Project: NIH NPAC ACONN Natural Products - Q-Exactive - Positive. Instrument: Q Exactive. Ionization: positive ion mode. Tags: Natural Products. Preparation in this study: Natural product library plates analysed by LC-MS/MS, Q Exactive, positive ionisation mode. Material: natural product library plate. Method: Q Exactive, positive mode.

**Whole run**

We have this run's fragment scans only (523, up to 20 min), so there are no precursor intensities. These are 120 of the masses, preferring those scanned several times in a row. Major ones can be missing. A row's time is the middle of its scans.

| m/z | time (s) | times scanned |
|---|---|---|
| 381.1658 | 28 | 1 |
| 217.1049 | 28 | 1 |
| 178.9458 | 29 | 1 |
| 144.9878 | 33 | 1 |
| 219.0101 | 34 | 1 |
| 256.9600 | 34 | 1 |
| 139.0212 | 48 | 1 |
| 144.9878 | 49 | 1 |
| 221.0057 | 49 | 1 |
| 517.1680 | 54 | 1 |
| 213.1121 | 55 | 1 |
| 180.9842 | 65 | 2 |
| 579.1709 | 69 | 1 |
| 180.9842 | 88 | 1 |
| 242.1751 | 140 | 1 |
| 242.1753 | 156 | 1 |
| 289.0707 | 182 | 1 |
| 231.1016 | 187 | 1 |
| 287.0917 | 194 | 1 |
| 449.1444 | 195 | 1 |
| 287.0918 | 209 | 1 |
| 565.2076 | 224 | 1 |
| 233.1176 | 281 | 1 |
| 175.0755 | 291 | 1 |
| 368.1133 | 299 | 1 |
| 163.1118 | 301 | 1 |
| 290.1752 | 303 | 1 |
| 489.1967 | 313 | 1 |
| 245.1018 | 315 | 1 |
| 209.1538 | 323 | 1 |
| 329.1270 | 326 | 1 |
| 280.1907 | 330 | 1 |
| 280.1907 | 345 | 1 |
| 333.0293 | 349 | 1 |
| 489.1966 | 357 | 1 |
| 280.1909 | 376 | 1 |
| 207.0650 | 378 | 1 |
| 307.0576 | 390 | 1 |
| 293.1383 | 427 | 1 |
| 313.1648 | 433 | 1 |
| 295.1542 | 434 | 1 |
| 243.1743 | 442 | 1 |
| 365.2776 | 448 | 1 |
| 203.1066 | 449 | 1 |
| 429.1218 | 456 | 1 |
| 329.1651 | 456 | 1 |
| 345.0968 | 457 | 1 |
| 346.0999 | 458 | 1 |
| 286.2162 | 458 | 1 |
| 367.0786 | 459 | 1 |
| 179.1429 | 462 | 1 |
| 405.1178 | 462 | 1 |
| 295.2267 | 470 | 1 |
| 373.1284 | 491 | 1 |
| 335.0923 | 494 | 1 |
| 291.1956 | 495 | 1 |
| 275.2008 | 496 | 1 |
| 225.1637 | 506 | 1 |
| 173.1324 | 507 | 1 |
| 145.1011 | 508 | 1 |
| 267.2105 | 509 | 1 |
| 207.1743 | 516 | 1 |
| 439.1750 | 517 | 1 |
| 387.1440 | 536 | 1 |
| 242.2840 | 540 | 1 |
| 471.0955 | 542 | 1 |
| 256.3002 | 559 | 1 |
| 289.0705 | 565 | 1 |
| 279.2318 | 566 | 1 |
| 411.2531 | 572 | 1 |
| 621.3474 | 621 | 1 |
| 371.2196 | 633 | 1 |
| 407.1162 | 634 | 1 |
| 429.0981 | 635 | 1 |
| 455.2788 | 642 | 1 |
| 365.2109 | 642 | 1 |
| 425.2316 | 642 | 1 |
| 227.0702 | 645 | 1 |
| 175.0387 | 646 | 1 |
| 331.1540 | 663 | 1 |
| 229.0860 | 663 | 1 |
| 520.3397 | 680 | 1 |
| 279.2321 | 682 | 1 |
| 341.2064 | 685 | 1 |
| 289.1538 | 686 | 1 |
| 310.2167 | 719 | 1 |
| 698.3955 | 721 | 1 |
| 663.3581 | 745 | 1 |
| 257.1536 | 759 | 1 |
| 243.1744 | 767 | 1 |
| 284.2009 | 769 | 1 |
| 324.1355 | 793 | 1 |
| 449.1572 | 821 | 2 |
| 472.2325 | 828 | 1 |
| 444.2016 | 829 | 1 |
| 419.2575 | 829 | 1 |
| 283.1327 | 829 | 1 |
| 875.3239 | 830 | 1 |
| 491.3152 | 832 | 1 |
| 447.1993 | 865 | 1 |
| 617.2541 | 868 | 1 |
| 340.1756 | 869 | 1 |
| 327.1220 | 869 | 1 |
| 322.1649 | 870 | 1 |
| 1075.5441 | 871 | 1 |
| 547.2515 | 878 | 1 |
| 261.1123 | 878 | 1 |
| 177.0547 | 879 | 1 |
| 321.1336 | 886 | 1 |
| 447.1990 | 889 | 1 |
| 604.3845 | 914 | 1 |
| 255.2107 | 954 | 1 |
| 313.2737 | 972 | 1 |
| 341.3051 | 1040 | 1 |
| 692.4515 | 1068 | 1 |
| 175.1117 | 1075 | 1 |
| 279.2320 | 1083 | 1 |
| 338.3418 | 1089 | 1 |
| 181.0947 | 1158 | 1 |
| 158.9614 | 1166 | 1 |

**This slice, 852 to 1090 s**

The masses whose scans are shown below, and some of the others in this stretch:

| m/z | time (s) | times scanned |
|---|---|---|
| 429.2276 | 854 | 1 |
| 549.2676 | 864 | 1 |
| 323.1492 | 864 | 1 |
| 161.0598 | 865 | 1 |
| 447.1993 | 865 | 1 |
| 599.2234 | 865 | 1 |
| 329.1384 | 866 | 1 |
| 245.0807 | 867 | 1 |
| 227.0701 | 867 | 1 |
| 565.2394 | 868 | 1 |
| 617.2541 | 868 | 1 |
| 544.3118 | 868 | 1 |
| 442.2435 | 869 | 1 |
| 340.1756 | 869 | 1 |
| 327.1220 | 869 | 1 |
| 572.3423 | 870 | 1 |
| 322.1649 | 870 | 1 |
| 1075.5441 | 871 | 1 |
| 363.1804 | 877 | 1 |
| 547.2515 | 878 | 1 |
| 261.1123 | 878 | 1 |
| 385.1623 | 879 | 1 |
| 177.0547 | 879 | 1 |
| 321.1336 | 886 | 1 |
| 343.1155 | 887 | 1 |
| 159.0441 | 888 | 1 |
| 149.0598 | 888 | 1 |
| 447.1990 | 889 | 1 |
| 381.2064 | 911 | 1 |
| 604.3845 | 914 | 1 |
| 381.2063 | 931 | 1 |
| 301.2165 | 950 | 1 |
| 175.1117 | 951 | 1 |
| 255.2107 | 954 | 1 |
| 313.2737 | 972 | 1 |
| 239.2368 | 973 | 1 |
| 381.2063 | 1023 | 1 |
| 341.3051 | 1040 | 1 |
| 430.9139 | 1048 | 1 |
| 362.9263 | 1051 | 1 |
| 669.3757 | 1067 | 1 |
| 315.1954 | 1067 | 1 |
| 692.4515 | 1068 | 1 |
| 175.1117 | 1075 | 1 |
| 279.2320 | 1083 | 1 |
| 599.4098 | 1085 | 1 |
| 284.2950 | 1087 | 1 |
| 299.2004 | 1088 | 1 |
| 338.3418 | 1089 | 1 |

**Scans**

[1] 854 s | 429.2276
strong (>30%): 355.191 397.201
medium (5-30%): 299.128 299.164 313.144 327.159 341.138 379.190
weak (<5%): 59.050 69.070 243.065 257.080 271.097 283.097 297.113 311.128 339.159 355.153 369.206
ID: C25H33O6+; most likely C25H32O6 as [M+H]+. No structure assigned.
Assigned peaks:
59.050 = C3H7O+
243.065 = C14H11O4+
257.080 = C15H13O4+
271.097 = C16H15O4+
283.097 = C17H15O4+
297.113 = C18H17O4+
299.128 = C18H19O4+
299.164 = C19H23O3+
313.144 = C19H21O4+
327.159 = C20H23O4+
341.138 = C20H21O5+ loss of C5H12O
355.191 = C22H27O4+ loss of C3H6O2
369.206 = C23H29O4+ loss of C2H4O2
379.190 = C24H27O4+
397.201 = C24H29O5+ loss of CH4O

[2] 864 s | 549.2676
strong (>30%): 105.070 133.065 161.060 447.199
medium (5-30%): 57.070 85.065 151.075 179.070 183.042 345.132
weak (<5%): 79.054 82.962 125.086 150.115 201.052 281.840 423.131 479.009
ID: C27H42NaO10+; most likely C27H42O10 as [M+Na]+. No structure assigned.
Assigned peaks:
57.070 = C4H9+
85.065 = C5H9O+
105.070 = C8H9+
133.065 = C9H9O+
151.075 = C9H11O2+
161.060 = C10H9O2+
179.070 = C10H11O3+
183.042 = C10H8NaO2+
345.132 = C17H22NaO6+
447.199 = C22H32NaO8+

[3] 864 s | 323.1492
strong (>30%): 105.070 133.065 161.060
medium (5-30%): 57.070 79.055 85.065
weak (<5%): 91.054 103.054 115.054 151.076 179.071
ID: Ion formula C17H23O6+; adduct and structure open.
Assigned peaks:
57.070 = C4H9+
79.055 = C6H7+
85.065 = C5H9O+
105.070 = C8H9+
133.065 = C9H9O+
151.076 = C9H11O2+
161.060 = C10H9O2+

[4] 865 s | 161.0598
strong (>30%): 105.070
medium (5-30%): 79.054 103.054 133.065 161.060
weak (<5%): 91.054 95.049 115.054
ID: Ion formula C10H9O2+; adduct and structure open.
Assigned peaks:
79.054 = C6H7+ loss of C4H2O2
103.054 = C8H7+ loss of C2H2O2
105.070 = C8H9+ loss of C2O2
133.065 = C9H9O+ loss of CO
161.060 = precursor

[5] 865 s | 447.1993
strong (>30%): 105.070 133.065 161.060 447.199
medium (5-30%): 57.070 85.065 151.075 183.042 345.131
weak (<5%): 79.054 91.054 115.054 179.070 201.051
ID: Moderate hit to Didrovaltrate, CC(=O)OC1CC2C(COC(=O)CC(C)C)=COC(OC(=O)CC(C)C)C2C12CO2; C22H32O8 as [M+Na]+. The formula is firmer than the structure.
Assigned peaks:
57.070 = C4H9+
79.054 = C6H7+
85.065 = C5H9O+
91.054 = C7H7+
105.070 = C8H9+
115.054 = C9H7+
133.065 = C9H9O+
151.075 = C9H11O2+
161.060 = C10H9O2+
179.070 = C10H11O3+
447.199 = precursor

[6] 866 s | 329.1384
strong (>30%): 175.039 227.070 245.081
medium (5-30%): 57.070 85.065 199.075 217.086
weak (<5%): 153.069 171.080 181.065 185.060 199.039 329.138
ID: Ion formula C19H21O5+; adduct and structure open.
Assigned peaks:
57.070 = C4H9+
85.065 = C5H9O+
175.039 = C10H7O3+
199.075 = C13H11O2+
217.086 = C13H13O3+
227.070 = C14H11O3+
245.081 = C14H13O4+ loss of C5H8O
329.138 = precursor

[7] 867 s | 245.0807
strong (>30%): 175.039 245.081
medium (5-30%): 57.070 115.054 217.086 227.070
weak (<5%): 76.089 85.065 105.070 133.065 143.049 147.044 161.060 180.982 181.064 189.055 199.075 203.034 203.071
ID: Ion formula C14H13O4+; adduct and structure open.
Assigned peaks:
105.070 = C8H9+
115.054 = C9H7+
147.044 = C9H7O2+ loss of C5H6O2
175.039 = C10H7O3+ loss of C4H6O
189.055 = C11H9O3+ loss of C3H4O
203.034 = C11H7O4+ loss of C3H6
217.086 = C13H13O3+ loss of CO
227.070 = C14H11O3+ loss of H2O
245.081 = precursor

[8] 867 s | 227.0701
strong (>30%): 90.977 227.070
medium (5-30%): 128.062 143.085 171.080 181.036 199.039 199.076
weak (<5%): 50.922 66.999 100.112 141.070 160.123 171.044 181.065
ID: Ion formula C14H11O3+; adduct and structure open.

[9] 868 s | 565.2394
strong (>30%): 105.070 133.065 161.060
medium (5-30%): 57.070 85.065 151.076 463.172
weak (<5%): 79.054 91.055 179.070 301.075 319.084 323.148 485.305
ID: Elutes with scan 2, and together they fit one molecule, C27H42O10, as [M+Na]+ there and [M+K]+ here. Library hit: CC(=O)OC1CC2C(COC(=O)CC(C)C)=COC(OC(=O)CC(C)C)C2C1(O)COC(=O)CC(C)C; C27H42O10; [M+K]+.
Assigned peaks:
57.070 = C4H9+ from *CC(C)C
79.054 = C6H7+
85.065 = C5H9O+ from *C(=O)CC(C)C
105.070 = C8H9+
133.065 = C9H9O+
151.076 = C9H11O2+
161.060 = C10H9O2+
179.070 = C10H11O3+
323.148 = C17H23O6+
463.172 = C22H32KO8+

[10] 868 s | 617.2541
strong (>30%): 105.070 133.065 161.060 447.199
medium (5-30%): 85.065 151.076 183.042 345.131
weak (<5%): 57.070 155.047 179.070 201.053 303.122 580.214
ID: Fragments with one fitting formula: 151.076 C9H11O2+, 105.070 C8H9+, 85.065 C5H9O+. Formula: undetermined. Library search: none.

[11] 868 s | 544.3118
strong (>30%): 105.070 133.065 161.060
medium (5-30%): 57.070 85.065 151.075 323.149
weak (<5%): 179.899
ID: Appears at about the same time as scan 9, and the two masses fit one molecule, C27H42O10, as [M+K]+ there and [M+NH4]+ here. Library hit: CC(=O)OC1CC2C(COC(=O)CC(C)C)=COC(OC(=O)CC(C)C)C2C1(O)COC(=O)CC(C)C; C27H42O10; [M+NH4]+.
Assigned peaks:
57.070 = C4H9+ from *CC(C)C
85.065 = C5H9O+ from *C(=O)CC(C)C
105.070 = C8H9+
133.065 = C9H9O+
161.060 = C10H9O2+
323.149 = C17H23O6+

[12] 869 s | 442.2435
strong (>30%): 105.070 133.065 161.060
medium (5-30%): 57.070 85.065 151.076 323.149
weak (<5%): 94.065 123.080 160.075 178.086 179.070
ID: Appears at about the same time as scan 5, and together they fit one molecule, C22H32O8, as [M+Na]+ there and [M+NH4]+ here. [M+NH4]+ of Didrovaltrate (C22H32O8); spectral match. CC(=O)OC1CC2C(COC(=O)CC(C)C)=COC(OC(=O)CC(C)C)C2C12CO2 A positional isomer or stereoisomer could give the same spectrum.
Assigned peaks:
57.070 = C4H9+ from *CC(C)C
85.065 = C5H9O+ from *C(=O)CC(C)C
94.065 = C6H8N+
105.070 = C8H9+
133.065 = C9H9O+
151.076 = C9H11O2+
161.060 = C10H9O2+
178.086 = C10H12NO2+
179.070 = C10H11O3+

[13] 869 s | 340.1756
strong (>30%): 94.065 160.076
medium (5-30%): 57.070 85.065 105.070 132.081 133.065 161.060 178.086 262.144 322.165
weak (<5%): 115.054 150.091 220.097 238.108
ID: Ion formula C17H26NO6+; adduct and structure open.
Assigned peaks:
57.070 = C4H9+
85.065 = C5H9O+
94.065 = C6H8N+
105.070 = C8H9+
132.081 = C9H10N+
133.065 = C9H9O+
160.076 = C10H10NO+
161.060 = C10H9O2+
178.086 = C10H12NO2+
262.144 = C15H20NO3+ loss of C2H6O3
322.165 = C17H24NO5+ loss of H2O

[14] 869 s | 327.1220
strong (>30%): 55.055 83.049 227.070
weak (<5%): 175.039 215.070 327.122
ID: Ion formula C19H19O5+; adduct and structure open.
Assigned peaks:
55.055 = C4H7+
83.049 = C5H7O+
227.070 = C14H11O3+
327.122 = precursor
Candidates for C19H20O6 [M+H-H2O]+, with the chance of each:
0.10 Lasepitin, CC=C(C)C(=O)OC1c2c(ccc3ccc(=O)oc23)OC(C)(C)C1O
0.04 Isolaserpitin, CC=C(C)C(=O)OC1C(O)c2c(ccc3ccc(=O)oc23)OC1(C)C
0.03 CC(C)=CC(=O)OC1C(O)c2c(ccc3ccc(=O)oc23)OC1(C)C
0.83 something else

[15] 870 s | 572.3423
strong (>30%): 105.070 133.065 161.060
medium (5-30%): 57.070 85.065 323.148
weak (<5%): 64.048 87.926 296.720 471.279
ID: Fragments with one fitting formula: 105.070 C8H9+, 85.065 C5H9O+. Formula: undetermined. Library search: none.

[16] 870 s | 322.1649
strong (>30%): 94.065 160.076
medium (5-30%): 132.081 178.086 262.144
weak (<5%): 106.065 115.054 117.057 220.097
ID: Ion formula C17H24NO5+; adduct and structure open.
Assigned peaks:
94.065 = C6H8N+
132.081 = C9H10N+
160.076 = C10H10NO+
178.086 = C10H12NO2+
262.144 = C15H20NO3+ loss of C2H4O2

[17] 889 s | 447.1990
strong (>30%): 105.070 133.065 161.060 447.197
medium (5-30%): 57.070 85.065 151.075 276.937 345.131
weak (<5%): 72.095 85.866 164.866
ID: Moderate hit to Didrovaltrate, CC(=O)OC1CC2C(COC(=O)CC(C)C)=COC(OC(=O)CC(C)C)C2C12CO2; C22H32O8 as [M+Na]+. The formula is firmer than the structure.
Assigned peaks:
57.070 = C4H9+
85.065 = C5H9O+
105.070 = C8H9+
133.065 = C9H9O+
151.075 = C9H11O2+
161.060 = C10H9O2+
447.197 = precursor

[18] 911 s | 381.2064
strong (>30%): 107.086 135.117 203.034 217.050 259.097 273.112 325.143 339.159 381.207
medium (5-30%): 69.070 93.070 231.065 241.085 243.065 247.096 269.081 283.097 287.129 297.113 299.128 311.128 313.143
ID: C24H29O4+; most likely C24H28O4 as [M+H]+. No structure assigned.
Assigned peaks:
69.070 = C5H9+
93.070 = C7H9+
107.086 = C8H11+
135.117 = C10H15+
203.034 = C11H7O4+
217.050 = C12H9O4+
231.065 = C13H11O4+
243.065 = C14H11O4+
247.096 = C14H15O4+
259.097 = C15H15O4+
269.081 = C16H13O4+
273.112 = C16H17O4+
283.097 = C17H15O4+ loss of C7H14
299.128 = C18H19O4+ loss of C6H10
311.128 = C19H19O4+ loss of C5H10
313.143 = C19H21O4+ loss of C5H8
325.143 = C20H21O4+ loss of C4H8
339.159 = C21H23O4+ loss of C3H6
381.207 = precursor
Candidates for C24H28O4 [M+H]+, with the chance of each:
0.08 Kinocoumarin, C=CC(C)(C)C1=Cc2c(c(C(C)(C)C=C)c3oc(=O)ccc3c2O)OC1(C)C
0.06 Clausarin, C=CC(C)(C)c1cc2c(O)c3c(c(C(C)(C)C=C)c2oc1=O)OC(C)(C)C=C3
0.86 something else

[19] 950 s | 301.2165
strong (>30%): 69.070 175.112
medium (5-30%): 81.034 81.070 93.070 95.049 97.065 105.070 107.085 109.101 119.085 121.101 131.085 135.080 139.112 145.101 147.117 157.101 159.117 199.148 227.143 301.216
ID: Likely 13-(furan-3-yl)-2,6,10-trimethyltrideca-2,6,10-trien-5-one, CC(C)=CCC(=O)C(C)=CCCC(C)=CCCc1ccoc1 (C20H28O2, [M+H]+). Class: Prenol lipids.
Assigned peaks:
69.070 = C5H9+ from *CC=C(C)C
81.034 = C5H5O+ from *Cc1ccoc1
81.070 = C6H9+
93.070 = C7H9+
95.049 = C6H7O+
97.065 = C6H9O+
105.070 = C8H9+
107.085 = C8H11+
109.101 = C8H13+
119.085 = C9H11+
121.101 = C9H13+
131.085 = C10H11+
135.080 = C9H11O+
139.112 = C9H15O+
145.101 = C11H13+
147.117 = C11H15+
157.101 = C12H13+
159.117 = C12H15+
175.112 = C12H15O+
199.148 = C15H19+
227.143 = C16H19O+ loss of C4H10O
301.216 = precursor
Candidates for C20H28O2 [M+H]+, with the chance of each:
0.77 13-(furan-3-yl)-2,6,10-trimethyltrideca-2,6,10-trien-5-one, CC(C)=CCC(=O)C(C)=CCCC(C)=CCCc1ccoc1
0.23 something else

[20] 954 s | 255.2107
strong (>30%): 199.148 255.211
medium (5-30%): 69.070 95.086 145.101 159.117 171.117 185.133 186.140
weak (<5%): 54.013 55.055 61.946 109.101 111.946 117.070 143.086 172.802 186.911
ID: Ion formula C19H27+; adduct and structure open.
Assigned peaks:
55.055 = C4H7+
69.070 = C5H9+
95.086 = C7H11+
109.101 = C8H13+
117.070 = C9H9+
143.086 = C11H11+
145.101 = C11H13+
159.117 = C12H15+ loss of C7H12
171.117 = C13H15+ loss of C6H12
185.133 = C14H17+ loss of C5H10
186.140 = C14H18+•
199.148 = C15H19+ loss of C4H8
255.211 = precursor

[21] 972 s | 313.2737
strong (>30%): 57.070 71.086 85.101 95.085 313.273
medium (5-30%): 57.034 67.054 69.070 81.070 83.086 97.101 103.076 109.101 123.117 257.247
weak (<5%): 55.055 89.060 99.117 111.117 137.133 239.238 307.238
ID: Ion formula C19H37O3+; adduct and structure open.
Assigned peaks:
55.055 = C4H7+
57.034 = C3H5O+
57.070 = C4H9+
67.054 = C5H7+
69.070 = C5H9+
71.086 = C5H11+
81.070 = C6H9+
83.086 = C6H11+
85.101 = C6H13+
95.085 = C7H11+
97.101 = C7H13+
103.076 = C5H11O2+
109.101 = C8H13+
123.117 = C9H15+
137.133 = C10H17+
239.238 = C16H31O+ loss of C3H6O2
257.247 = C16H33O2+ loss of C3H4O
313.273 = precursor

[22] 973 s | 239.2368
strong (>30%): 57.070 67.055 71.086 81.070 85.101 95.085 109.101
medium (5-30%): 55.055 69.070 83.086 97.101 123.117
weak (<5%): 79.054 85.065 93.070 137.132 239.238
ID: Ion formula C16H31O+; adduct and structure open.
Assigned peaks:
55.055 = C4H7+
57.070 = C4H9+
67.055 = C5H7+
69.070 = C5H9+
71.086 = C5H11+
81.070 = C6H9+
83.086 = C6H11+
85.101 = C6H13+
95.085 = C7H11+
97.101 = C7H13+
109.101 = C8H13+
123.117 = C9H15+
239.238 = precursor

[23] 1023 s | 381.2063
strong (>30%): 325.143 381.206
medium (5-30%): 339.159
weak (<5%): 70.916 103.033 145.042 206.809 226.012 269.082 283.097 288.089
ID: C24H29O4+; most likely C24H28O4 as [M+H]+. No structure assigned.
Assigned peaks:
283.097 = C17H15O4+ loss of C7H14
325.143 = C20H21O4+ loss of C4H8
339.159 = C21H23O4+ loss of C3H6
381.206 = precursor

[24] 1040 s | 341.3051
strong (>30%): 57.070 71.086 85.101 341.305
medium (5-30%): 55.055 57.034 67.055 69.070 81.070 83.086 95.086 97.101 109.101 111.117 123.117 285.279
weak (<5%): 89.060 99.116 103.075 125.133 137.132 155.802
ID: Ion formula C21H41O3+; adduct and structure open.
Assigned peaks:
55.055 = C4H7+
57.034 = C3H5O+
57.070 = C4H9+
67.055 = C5H7+
69.070 = C5H9+
71.086 = C5H11+
81.070 = C6H9+
83.086 = C6H11+
85.101 = C6H13+
95.086 = C7H11+
97.101 = C7H13+
103.075 = C5H11O2+
109.101 = C8H13+
111.117 = C8H15+
123.117 = C9H15+
137.132 = C10H17+
285.279 = C18H37O2+ loss of C3H4O
341.305 = precursor

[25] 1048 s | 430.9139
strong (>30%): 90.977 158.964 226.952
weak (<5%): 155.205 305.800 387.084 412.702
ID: Likely salt cluster ion.

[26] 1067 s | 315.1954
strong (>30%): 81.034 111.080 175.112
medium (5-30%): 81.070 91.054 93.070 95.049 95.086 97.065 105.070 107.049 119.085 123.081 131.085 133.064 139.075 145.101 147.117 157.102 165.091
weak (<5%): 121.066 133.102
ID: Ion formula C20H27O3+; adduct and structure open.
Assigned peaks:
81.034 = C5H5O+
81.070 = C6H9+
91.054 = C7H7+
93.070 = C7H9+
95.049 = C6H7O+
95.086 = C7H11+
97.065 = C6H9O+
105.070 = C8H9+
107.049 = C7H7O+
111.080 = C7H11O+
119.085 = C9H11+
121.066 = C8H9O+
123.081 = C8H11O+
131.085 = C10H11+
133.064 = C9H9O+
133.102 = C10H13+
139.075 = C8H11O2+
145.101 = C11H13+
147.117 = C11H15+
157.102 = C12H13+
165.091 = C10H13O2+
175.112 = C12H15O+

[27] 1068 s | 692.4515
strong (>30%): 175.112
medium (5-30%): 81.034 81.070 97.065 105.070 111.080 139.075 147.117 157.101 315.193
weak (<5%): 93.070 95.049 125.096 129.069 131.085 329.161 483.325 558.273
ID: Candidate ion formulas, none certain: C42H62NO7+, score 0.58. The first would be C42H61NO7 as [M+H]+. If C42H62NO7+: fragments: 175.112 C12H15O+, 157.101 C12H13+, 147.117 C11H15+, 139.075 C8H11O2+, 125.096 C8H13O+, 111.080 C7H11O+, 105.070 C8H9+, 97.065 C6H9O+, 95.049 C6H7O+, 81.070 C6H9+, 81.034 C5H5O+. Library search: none.

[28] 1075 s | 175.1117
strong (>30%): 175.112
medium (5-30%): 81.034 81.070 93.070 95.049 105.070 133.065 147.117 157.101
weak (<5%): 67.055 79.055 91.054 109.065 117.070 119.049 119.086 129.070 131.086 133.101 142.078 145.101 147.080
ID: Ion formula C12H15O+; adduct and structure open.
Assigned peaks:
67.055 = C5H7+
79.055 = C6H7+ loss of C6H8O
81.034 = C5H5O+ loss of C7H10
81.070 = C6H9+ loss of C6H6O
91.054 = C7H7+ loss of C5H8O
93.070 = C7H9+ loss of C5H6O
95.049 = C6H7O+ loss of C6H8
105.070 = C8H9+ loss of C4H6O
109.065 = C7H9O+ loss of C5H6
117.070 = C9H9+ loss of C3H6O
119.049 = C8H7O+ loss of C4H8
119.086 = C9H11+ loss of C3H4O
129.070 = C10H9+ loss of C2H6O
131.086 = C10H11+ loss of C2H4O
133.065 = C9H9O+ loss of C3H6
133.101 = C10H13+ loss of C2H2O
145.101 = C11H13+ loss of CH2O
147.080 = C10H11O+ loss of C2H4
147.117 = C11H15+ loss of CO
157.101 = C12H13+ loss of H2O
175.112 = precursor

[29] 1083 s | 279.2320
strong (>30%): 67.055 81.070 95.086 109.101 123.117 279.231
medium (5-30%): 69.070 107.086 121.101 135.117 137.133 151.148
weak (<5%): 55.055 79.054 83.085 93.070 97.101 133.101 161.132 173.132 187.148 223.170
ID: Ion formula C18H31O2+; adduct and structure open.
Assigned peaks:
67.055 = C5H7+
69.070 = C5H9+
79.054 = C6H7+
81.070 = C6H9+
83.085 = C6H11+
93.070 = C7H9+
95.086 = C7H11+
107.086 = C8H11+
109.101 = C8H13+
121.101 = C9H13+
123.117 = C9H15+
133.101 = C10H13+
135.117 = C10H15+
137.133 = C10H17+
151.148 = C11H19+
161.132 = C12H17+
279.231 = precursor

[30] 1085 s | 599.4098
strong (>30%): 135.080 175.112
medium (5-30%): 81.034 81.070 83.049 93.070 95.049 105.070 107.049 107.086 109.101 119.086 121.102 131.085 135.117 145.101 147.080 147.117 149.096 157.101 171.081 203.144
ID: Candidate ion formulas, none certain: C40H55O4+, score 0.84. The first would be C40H54O4 as [M+H]+. If C40H55O4+: assigned product ions: 203.144 C14H19O+, 175.112 C12H15O+, 171.081 C12H11O+, 157.101 C12H13+, 149.096 C10H13O+, 147.117 C11H15+, 147.080 C10H11O+, 145.101 C11H13+, 135.117 C10H15+, 135.080 C9H11O+, 131.085 C10H11+, 121.102 C9H13+, 119.086 C9H11+, 109.101 C8H13+, 107.086 C8H11+, 107.049 C7H7O+, 105.070 C8H9+, 95.049 C6H7O+, 93.070 C7H9+, 83.049 C5H7O+, 81.070 C6H9+, 81.034 C5H5O+. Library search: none.

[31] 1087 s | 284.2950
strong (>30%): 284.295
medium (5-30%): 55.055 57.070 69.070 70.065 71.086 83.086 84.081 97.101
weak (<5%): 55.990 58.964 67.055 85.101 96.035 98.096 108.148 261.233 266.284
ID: C18H38NO+; most likely C18H37NO as [M+H]+. No structure assigned.
Assigned peaks:
55.055 = C4H7+
57.070 = C4H9+
67.055 = C5H7+
69.070 = C5H9+
70.065 = C4H8N+
71.086 = C5H11+
83.086 = C6H11+
84.081 = C5H10N+
85.101 = C6H13+
97.101 = C7H13+
98.096 = C6H12N+
266.284 = C18H36N+ loss of H2O
284.295 = precursor
Candidates for C18H37NO [M+H]+, with the chance of each:
0.18 N-octadecylidenehydroxylamine, CCCCCCCCCCCCCCCCCC=NO
0.82 something else

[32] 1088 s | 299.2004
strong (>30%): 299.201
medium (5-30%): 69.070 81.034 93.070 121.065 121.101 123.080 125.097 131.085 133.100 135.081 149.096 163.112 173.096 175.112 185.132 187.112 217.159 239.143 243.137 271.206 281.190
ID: Ion formula C20H27O2+; adduct and structure open.
Assigned peaks:
69.070 = C5H9+
81.034 = C5H5O+
93.070 = C7H9+
121.065 = C8H9O+
121.101 = C9H13+
123.080 = C8H11O+
125.097 = C8H13O+
131.085 = C10H11+
133.100 = C10H13+
135.081 = C9H11O+
149.096 = C10H13O+
163.112 = C11H15O+
173.096 = C12H13O+
175.112 = C12H15O+
185.132 = C14H17+
187.112 = C13H15O+
217.159 = C15H21O+ loss of C5H6O
239.143 = C17H19O+ loss of C3H8O
243.137 = C16H19O2+ loss of C4H8
271.206 = C19H27O+ loss of CO
281.190 = C20H25O+ loss of H2O
299.201 = precursor

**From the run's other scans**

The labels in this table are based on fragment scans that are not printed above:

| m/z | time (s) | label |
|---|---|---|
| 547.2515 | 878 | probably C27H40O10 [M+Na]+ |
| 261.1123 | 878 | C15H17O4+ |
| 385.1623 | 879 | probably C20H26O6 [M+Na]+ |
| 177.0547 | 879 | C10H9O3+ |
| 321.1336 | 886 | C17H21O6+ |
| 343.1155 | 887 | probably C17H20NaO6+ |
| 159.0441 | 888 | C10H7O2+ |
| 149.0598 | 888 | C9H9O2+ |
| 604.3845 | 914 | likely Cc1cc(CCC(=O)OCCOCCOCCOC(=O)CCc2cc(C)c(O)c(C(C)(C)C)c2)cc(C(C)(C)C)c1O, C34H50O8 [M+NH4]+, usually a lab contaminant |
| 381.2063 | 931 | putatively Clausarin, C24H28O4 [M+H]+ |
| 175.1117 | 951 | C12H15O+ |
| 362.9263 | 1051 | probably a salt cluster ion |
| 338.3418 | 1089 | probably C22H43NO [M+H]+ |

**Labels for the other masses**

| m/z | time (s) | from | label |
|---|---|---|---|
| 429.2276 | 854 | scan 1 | probably C25H32O6 [M+H]+ |
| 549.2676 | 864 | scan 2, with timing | probably [M+Na]+ of the molecule that gives 544.3118 (C27H42O10) |
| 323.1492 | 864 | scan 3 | C17H23O6+ |
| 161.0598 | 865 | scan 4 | C10H9O2+ |
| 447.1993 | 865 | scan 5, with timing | probably [M+Na]+ of the molecule that gives 442.2435 (putatively Didrovaltrate) |
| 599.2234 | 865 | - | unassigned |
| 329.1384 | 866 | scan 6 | C19H21O5+ |
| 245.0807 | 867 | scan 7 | C14H13O4+ |
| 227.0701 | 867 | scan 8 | probably C14H11O3+ |
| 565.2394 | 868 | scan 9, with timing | probably [M+K]+ of the molecule that gives 544.3118 (C27H42O10) |
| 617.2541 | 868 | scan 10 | unassigned |
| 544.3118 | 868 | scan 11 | putatively CC(=O)OC1CC2C(COC(=O)CC(C)C)=COC(OC(=O)CC(C)C)C2C1(O)COC(=O)CC(C)C, C27H42O10 [M+NH4]+ |
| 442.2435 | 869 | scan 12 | putatively Didrovaltrate, C22H32O8 [M+NH4]+ |
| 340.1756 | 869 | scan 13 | C17H26NO6+ |
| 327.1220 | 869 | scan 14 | C19H19O5+ |
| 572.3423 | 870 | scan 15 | unassigned |
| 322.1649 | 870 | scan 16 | C17H24NO5+ |
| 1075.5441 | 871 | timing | probably [2M+Na]+ of the molecule that gives 544.3118 (C27H42O10) |
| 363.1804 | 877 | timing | probably [M+H]+ of the molecule that gives 385.1623 (C20H26O6) |
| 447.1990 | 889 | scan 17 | tentatively Didrovaltrate or an isomer, C22H32O8 [M+Na]+ |
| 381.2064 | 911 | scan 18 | probably C24H28O4 [M+H]+ |
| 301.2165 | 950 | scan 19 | likely 13-(furan-3-yl)-2,6,10-trimethyltrideca-2,6,10-trien-5-one, C20H28O2 [M+H]+ |
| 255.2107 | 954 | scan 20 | C19H27+ |
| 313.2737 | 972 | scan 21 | C19H37O3+ |
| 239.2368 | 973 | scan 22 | C16H31O+ |
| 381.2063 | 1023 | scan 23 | probably C24H28O4 [M+H]+ |
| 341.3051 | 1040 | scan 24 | C21H41O3+ |
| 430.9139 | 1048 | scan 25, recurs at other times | probably a salt cluster ion (perhaps background, or a peak's tail) |
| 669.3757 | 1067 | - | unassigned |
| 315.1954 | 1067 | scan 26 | C20H27O3+ |
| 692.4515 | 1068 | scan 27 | unassigned |
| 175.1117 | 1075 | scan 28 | C12H15O+ |
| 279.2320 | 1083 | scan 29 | C18H31O2+ |
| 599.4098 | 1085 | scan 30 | unassigned |
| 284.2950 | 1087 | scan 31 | probably C18H37NO [M+H]+ |
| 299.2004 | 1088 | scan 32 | C20H27O2+ |

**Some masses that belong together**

- At 868 s, 4 masses probably come from one molecule, putatively CC(=O)OC1CC2C(COC(=O)CC(C)C)=COC(OC(=O)CC(C)C)C2C1(O)COC(=O)CC(C)C (C27H42O10): 544.3118 [M+NH4]+, 549.2676 [M+Na]+, 565.2394 [M+K]+ and 1075.5441 [2M+Na]+.
- At 869 s, 2 masses probably come from one molecule, putatively Didrovaltrate (C22H32O8): 442.2435 [M+NH4]+ and 447.1993 [M+Na]+.
- At 879 s, 2 masses probably come from one molecule, C20H26O6: 385.1623 [M+Na]+ and 363.1804 [M+H]+.